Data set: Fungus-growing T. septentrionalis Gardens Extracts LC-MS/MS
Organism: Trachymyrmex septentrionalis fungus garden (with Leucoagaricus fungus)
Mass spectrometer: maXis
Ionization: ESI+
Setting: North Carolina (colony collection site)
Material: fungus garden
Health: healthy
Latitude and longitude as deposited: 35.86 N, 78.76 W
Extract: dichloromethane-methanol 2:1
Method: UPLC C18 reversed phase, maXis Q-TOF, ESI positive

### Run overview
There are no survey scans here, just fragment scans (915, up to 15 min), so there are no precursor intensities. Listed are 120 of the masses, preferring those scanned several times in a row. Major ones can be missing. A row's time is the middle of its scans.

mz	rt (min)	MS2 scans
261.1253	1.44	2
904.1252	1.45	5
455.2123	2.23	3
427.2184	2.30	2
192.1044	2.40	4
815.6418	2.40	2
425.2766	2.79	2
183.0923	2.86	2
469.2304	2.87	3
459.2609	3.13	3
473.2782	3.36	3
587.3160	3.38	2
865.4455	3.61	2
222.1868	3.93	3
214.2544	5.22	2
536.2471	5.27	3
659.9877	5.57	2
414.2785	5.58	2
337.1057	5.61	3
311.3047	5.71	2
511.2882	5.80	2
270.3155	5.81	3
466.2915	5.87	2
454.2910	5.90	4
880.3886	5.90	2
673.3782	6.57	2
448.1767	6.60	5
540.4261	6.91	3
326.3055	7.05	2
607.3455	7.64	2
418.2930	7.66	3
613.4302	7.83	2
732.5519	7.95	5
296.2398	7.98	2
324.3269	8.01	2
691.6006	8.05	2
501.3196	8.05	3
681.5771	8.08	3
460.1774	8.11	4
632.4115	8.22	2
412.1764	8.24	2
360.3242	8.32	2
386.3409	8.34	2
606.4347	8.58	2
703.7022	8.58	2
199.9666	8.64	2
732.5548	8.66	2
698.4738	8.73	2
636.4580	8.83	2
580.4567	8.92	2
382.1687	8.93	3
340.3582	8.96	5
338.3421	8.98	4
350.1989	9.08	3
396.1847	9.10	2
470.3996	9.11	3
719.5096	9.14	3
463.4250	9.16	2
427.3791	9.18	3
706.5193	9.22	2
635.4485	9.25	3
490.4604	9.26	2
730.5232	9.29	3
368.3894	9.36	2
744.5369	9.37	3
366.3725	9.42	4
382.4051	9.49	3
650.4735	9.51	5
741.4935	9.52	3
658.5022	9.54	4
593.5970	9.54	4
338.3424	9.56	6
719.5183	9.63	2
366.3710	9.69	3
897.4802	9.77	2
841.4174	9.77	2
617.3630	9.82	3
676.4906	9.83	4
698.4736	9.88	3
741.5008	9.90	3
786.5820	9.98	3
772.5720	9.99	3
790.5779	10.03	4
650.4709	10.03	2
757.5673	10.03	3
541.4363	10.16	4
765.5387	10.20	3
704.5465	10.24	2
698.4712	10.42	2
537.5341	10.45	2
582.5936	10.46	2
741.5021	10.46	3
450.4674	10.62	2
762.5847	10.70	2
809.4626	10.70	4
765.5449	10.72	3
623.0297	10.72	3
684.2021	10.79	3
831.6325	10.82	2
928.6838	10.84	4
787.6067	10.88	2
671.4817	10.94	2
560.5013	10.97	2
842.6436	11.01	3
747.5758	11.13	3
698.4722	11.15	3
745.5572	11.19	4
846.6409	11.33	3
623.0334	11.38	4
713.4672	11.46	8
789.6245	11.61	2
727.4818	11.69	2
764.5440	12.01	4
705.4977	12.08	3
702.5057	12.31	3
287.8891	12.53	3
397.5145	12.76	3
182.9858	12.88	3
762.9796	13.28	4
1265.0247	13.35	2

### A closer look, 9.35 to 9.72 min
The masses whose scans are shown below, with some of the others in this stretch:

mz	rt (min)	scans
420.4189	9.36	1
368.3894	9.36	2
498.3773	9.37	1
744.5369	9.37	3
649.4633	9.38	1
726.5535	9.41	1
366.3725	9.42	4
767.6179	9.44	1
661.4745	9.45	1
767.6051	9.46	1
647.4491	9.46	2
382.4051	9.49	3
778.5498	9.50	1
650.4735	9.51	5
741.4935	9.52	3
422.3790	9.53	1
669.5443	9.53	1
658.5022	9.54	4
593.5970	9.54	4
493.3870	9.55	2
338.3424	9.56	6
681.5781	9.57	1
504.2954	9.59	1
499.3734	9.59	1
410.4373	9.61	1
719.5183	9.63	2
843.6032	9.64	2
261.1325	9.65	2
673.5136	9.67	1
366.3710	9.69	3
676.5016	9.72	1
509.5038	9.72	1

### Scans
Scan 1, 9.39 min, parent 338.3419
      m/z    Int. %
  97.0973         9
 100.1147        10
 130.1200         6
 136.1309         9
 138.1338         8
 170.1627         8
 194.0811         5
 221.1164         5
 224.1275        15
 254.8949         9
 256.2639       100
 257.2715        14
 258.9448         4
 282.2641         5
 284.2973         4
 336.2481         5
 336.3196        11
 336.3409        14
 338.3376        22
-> Tentatively N-cyclohexylhexadecanamide, CCCCCCCCCCCCCCCC(=O)NC1CCCCC1 or a related isomer (C22H43NO, [M+H]+). This scan alone may not settle the call.
Peak formulas, by exact mass: 256.2639 C16H34NO+ loss of C6H10 | 284.2973 C18H38NO+ loss of C4H6

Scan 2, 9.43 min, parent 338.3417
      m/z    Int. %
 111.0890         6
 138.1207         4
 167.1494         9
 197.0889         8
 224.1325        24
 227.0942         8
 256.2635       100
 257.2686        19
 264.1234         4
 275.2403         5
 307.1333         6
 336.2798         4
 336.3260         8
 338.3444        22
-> Tentatively N-cyclohexylhexadecanamide, CCCCCCCCCCCCCCCC(=O)NC1CCCCC1 or a related isomer (C22H43NO, [M+H]+). This scan alone may not settle the call.
Peak formulas, by exact mass: 256.2635 C16H34NO+ loss of C6H10 | 338.3444 C22H44NO+ (precursor)

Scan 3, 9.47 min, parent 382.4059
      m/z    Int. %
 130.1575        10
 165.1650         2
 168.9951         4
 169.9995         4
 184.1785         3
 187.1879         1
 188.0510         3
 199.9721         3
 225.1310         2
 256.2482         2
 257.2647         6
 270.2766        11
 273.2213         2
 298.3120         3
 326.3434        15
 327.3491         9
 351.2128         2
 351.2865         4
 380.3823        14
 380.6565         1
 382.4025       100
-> Composition C25H52NO+; not identified further. This scan alone may not settle the call.

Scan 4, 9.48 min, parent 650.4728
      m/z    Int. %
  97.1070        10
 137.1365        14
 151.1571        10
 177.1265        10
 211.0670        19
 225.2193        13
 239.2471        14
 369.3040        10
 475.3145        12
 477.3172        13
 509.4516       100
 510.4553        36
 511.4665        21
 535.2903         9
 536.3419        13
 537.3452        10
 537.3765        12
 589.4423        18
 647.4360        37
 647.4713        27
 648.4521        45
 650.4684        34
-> PE 29:0, C34H68NO8P, [M+H]+; phosphatidylethanolamine by its class-specific fragments.
Peak formulas, by exact mass: 177.1265 C12H17O+ | 650.4684 C34H69NO8P+ (precursor)

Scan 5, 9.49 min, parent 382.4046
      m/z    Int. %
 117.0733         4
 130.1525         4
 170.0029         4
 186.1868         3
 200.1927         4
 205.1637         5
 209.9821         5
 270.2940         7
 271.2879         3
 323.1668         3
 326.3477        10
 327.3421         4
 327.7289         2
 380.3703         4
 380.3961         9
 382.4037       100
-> Composition C25H52NO+; not identified further. This scan alone may not settle the call.

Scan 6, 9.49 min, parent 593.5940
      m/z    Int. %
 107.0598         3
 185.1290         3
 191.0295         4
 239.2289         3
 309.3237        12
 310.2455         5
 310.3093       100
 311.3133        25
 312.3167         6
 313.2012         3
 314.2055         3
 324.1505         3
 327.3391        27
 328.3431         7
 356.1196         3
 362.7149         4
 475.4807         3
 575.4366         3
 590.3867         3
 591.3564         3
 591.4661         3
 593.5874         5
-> Best ion formula, uncertain: C38H77N2O2+. This scan alone may not settle the call.
Candidates for C38H76N2O2 [M+H]+, with the chance of each: CCCCCCCCCCCCCCCCCC(=O)NCCNC(=O)CCCCCCCCCCCCCCCCC 0.24 | CC(C)CCCCCCCCCCCCCCC(=O)NCCNC(=O)CCCCCCCCCCCCCCC(C)C 0.04 | other 0.72
Peak formulas, by exact mass: 310.3093 C20H40NO+ | 327.3391 C20H43N2O+

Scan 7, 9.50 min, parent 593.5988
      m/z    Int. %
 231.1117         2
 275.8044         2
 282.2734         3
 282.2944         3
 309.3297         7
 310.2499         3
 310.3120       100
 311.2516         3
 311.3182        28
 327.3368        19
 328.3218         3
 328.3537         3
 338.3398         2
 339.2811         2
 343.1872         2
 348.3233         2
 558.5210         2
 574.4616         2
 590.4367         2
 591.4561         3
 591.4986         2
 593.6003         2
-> Best ion formula, uncertain: C38H77N2O2+. This scan alone may not settle the call.
Candidates for C38H76N2O2 [M+H]+, with the chance of each: CCCCCCCCCCCCCCCCCC(=O)NCCNC(=O)CCCCCCCCCCCCCCCCC 0.24 | CC(C)CCCCCCCCCCCCCCC(=O)NCCNC(=O)CCCCCCCCCCCCCCC(C)C 0.04 | other 0.72
Peak formulas, by exact mass: 310.3120 C20H40NO+ | 327.3368 C20H43N2O+ | 593.6003 C38H77N2O2+ (precursor)

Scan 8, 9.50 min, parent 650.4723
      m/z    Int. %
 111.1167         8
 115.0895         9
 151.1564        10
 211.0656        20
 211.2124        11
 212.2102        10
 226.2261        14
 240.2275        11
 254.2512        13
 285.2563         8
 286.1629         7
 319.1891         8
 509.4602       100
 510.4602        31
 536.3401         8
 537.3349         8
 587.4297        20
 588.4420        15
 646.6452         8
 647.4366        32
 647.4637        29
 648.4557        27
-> phosphatidylethanolamine; PE 29:0; C34H68NO8P; [M+H]+.
Peak formulas, by exact mass: 111.1167 C8H15+ | 285.2563 C21H33+ | 286.1629 C14H24NO5+ | 319.1891 C19H27O4+ | 509.4602 C32H61O4+ | 588.4420 C32H63NO6P+ loss of C2H6O2

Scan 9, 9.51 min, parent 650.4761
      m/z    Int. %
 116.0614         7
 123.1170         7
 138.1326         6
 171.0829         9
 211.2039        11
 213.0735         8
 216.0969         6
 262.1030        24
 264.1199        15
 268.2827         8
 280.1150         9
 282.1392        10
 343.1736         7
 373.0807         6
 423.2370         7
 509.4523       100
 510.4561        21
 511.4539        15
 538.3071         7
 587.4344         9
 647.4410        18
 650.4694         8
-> Fragments are those of a phosphatidylethanolamine. Mass fits PE 29:0, C34H68NO8P, as [M+H]+. Only the total of carbons and double bonds is known.
Peak formulas, by exact mass: 123.1170 C9H15+ | 650.4694 C34H69NO8P+ (precursor)

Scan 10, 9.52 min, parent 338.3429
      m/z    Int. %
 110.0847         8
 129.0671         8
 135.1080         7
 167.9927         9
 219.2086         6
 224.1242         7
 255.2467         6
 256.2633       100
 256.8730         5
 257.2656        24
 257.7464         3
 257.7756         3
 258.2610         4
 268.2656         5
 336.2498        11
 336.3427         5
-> Likely formula C22H43NO ([M+H]+, ion C22H44NO+). This scan alone may not settle the call.
Candidates for C22H43NO [M+H]+, with the chance of each: N-cyclohexylhexadecanamide, CCCCCCCCCCCCCCCC(=O)NC1CCCCC1 0.31 | other 0.69
Peak formulas, by exact mass: 256.2633 C16H34NO+ loss of C6H10 | 268.2656 C17H34NO+ loss of C5H10

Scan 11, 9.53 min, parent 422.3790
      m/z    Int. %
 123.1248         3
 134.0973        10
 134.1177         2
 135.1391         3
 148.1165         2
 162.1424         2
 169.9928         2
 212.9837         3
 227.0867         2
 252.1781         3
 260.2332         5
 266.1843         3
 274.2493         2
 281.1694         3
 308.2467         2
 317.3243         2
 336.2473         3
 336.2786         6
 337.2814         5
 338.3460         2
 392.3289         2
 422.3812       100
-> Best ion formula, uncertain: C30H48N+. This scan alone may not settle the call.

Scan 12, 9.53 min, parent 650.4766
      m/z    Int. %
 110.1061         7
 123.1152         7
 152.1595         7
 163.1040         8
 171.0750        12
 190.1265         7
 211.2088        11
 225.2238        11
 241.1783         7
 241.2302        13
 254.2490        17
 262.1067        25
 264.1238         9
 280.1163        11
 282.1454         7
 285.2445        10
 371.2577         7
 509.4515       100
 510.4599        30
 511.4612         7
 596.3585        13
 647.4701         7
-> Lipid: PE 29:0 (C34H68NO8P, [M+H]+).
Peak formulas, by exact mass: 241.1783 C14H25O3+ | 254.2490 C16H32NO+ | 264.1238 C14H18NO4+ | 280.1163 C14H18NO5+ | 282.1454 C11H25NO5P+ | 285.2445 C17H33O3+ | 371.2577 C17H40O6P+

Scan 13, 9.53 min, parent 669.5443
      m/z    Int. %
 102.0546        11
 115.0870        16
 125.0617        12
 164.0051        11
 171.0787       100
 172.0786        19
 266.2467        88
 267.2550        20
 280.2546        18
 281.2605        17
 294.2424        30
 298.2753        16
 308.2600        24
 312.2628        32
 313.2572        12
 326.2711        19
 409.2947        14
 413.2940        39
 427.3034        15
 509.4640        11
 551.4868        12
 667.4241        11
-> Fragments with one fitting formula: 115.0870 C5H11N2O+, 102.0546 C4H8NO2+.

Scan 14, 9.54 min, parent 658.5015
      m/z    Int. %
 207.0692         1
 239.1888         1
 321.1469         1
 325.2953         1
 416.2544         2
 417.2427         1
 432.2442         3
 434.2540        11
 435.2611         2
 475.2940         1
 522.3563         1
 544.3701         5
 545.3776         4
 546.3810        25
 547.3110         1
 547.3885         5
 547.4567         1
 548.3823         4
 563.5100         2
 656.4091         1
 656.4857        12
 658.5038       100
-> Formula candidates: C40H68NO6+, score 0.27.

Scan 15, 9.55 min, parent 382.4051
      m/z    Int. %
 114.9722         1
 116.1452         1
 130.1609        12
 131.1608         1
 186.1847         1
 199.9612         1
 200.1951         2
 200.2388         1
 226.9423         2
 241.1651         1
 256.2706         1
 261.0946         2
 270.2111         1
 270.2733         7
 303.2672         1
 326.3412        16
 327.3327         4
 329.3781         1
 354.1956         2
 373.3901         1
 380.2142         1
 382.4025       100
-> Best ion formula, uncertain: C25H52NO+.

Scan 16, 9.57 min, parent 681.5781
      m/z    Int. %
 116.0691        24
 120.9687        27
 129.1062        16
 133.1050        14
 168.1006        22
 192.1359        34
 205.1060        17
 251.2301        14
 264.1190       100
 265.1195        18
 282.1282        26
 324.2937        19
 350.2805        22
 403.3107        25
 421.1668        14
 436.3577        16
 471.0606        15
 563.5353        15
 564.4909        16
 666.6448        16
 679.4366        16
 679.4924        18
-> Best ion formula, uncertain: C40H77N2O6+. This scan alone may not settle the call.

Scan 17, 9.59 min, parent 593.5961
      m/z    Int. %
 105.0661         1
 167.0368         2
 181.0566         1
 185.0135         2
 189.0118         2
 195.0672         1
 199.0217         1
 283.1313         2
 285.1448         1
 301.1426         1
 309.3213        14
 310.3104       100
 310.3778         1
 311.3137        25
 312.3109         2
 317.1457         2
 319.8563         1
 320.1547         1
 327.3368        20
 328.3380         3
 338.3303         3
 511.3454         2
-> Likely formula C38H76N2O2 ([M+H]+, ion C38H77N2O2+). This scan alone may not settle the call.
Candidates for C38H76N2O2 [M+H]+, with the chance of each: CCCCCCCCCCCCCCCCCC(=O)NCCNC(=O)CCCCCCCCCCCCCCCCC 0.24 | CC(C)CCCCCCCCCCCCCCC(=O)NCCNC(=O)CCCCCCCCCCCCCCC(C)C 0.04 | other 0.72
Peak formulas, by exact mass: 310.3104 C20H40NO+ | 327.3368 C20H43N2O+

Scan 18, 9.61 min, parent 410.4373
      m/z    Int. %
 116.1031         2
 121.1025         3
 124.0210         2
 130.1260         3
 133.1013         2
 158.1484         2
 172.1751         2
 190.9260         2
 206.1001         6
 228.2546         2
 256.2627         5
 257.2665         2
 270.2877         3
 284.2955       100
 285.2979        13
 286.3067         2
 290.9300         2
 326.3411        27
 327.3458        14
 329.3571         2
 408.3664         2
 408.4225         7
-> Likely formula C27H55NO ([M+H]+, ion C27H56NO+). Class: Fatty Acyls.
Candidates for C27H55NO [M+H]+, with the chance of each: N-nonyloctadecanamide, CCCCCCCCCCCCCCCCCC(=O)NCCCCCCCCC 0.13 | N-(7-methyloctyl)octadecanamide, CCCCCCCCCCCCCCCCCC(=O)NCCCCCCC(C)C 0.04 | other 0.83
Peak formulas, by exact mass: 256.2627 C16H34NO+ | 284.2955 C18H38NO+ | 326.3411 C21H44NO+ loss of C6H12

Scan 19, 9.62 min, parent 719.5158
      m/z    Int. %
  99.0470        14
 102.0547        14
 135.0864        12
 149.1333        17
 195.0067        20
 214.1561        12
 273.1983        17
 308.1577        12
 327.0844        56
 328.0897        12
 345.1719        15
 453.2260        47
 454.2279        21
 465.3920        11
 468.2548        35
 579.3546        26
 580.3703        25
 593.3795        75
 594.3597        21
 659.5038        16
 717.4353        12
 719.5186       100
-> Fragments with one fitting formula: 149.1333 C11H17+, 102.0547 C4H8NO2+.

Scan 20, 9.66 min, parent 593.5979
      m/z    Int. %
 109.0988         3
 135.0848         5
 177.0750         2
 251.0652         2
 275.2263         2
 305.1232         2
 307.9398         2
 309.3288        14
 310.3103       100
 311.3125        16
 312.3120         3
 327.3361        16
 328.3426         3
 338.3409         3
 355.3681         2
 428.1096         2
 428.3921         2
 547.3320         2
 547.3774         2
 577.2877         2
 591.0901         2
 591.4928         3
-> [M+H]+ of C38H76N2O2; probably CCCCCCCCCCCCCCCCCC(=O)NCCNC(=O)CCCCCCCCCCCCCCCCC or a near isomer. Class: Fatty Acyls.
Peak formulas, by exact mass: 309.3288 C20H41N2+ | 310.3103 C20H40NO+ | 327.3361 C20H43N2O+

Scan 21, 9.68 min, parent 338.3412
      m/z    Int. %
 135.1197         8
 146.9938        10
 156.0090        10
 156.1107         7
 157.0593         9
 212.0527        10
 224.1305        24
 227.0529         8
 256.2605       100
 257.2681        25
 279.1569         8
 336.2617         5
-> Composition C22H44NO+; not identified further. This scan alone may not settle the call. Some main peaks are unassigned, so the spectrum may be mixed.

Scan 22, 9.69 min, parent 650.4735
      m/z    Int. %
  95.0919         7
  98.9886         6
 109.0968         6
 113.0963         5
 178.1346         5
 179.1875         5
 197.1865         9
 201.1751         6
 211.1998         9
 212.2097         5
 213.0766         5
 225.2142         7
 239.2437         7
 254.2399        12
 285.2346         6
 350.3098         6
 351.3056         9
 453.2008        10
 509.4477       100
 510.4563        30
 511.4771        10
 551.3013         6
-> Best ion formula, uncertain: C34H69NO8P+. Class: Glycerophospholipids.
Peak formulas, by exact mass: 113.0963 C7H13O+ | 213.0766 C10H13O5+ | 351.3056 C26H39+

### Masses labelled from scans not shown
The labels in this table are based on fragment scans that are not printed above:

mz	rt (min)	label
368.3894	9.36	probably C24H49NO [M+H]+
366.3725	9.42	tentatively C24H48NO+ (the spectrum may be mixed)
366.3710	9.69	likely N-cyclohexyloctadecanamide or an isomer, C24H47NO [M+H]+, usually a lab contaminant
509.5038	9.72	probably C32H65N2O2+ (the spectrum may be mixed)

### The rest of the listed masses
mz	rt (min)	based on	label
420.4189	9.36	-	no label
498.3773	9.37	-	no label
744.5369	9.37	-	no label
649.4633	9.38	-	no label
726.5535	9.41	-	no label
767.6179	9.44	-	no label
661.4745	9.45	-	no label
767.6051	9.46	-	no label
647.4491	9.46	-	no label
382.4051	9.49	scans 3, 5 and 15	probably C25H52NO+
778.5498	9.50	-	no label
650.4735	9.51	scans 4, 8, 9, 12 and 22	PE 29:0, C34H68NO8P [M+H]+
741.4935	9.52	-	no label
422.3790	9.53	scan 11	tentatively C30H48N+
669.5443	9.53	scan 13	no label
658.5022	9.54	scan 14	no label
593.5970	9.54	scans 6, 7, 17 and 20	likely CCCCCCCCCCCCCCCCCC(=O)NCCNC(=O)CCCCCCCCCCCCCCCCC or an isomer, C38H76N2O2 [M+H]+, usually a lab contaminant
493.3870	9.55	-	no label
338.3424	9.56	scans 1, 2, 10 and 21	tentatively N-cyclohexylhexadecanamide or an isomer, C22H43NO [M+H]+, usually a lab contaminant
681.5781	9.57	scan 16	tentatively C40H77N2O6+
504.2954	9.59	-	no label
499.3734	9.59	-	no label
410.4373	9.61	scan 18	probably C27H55NO [M+H]+
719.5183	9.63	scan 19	no label
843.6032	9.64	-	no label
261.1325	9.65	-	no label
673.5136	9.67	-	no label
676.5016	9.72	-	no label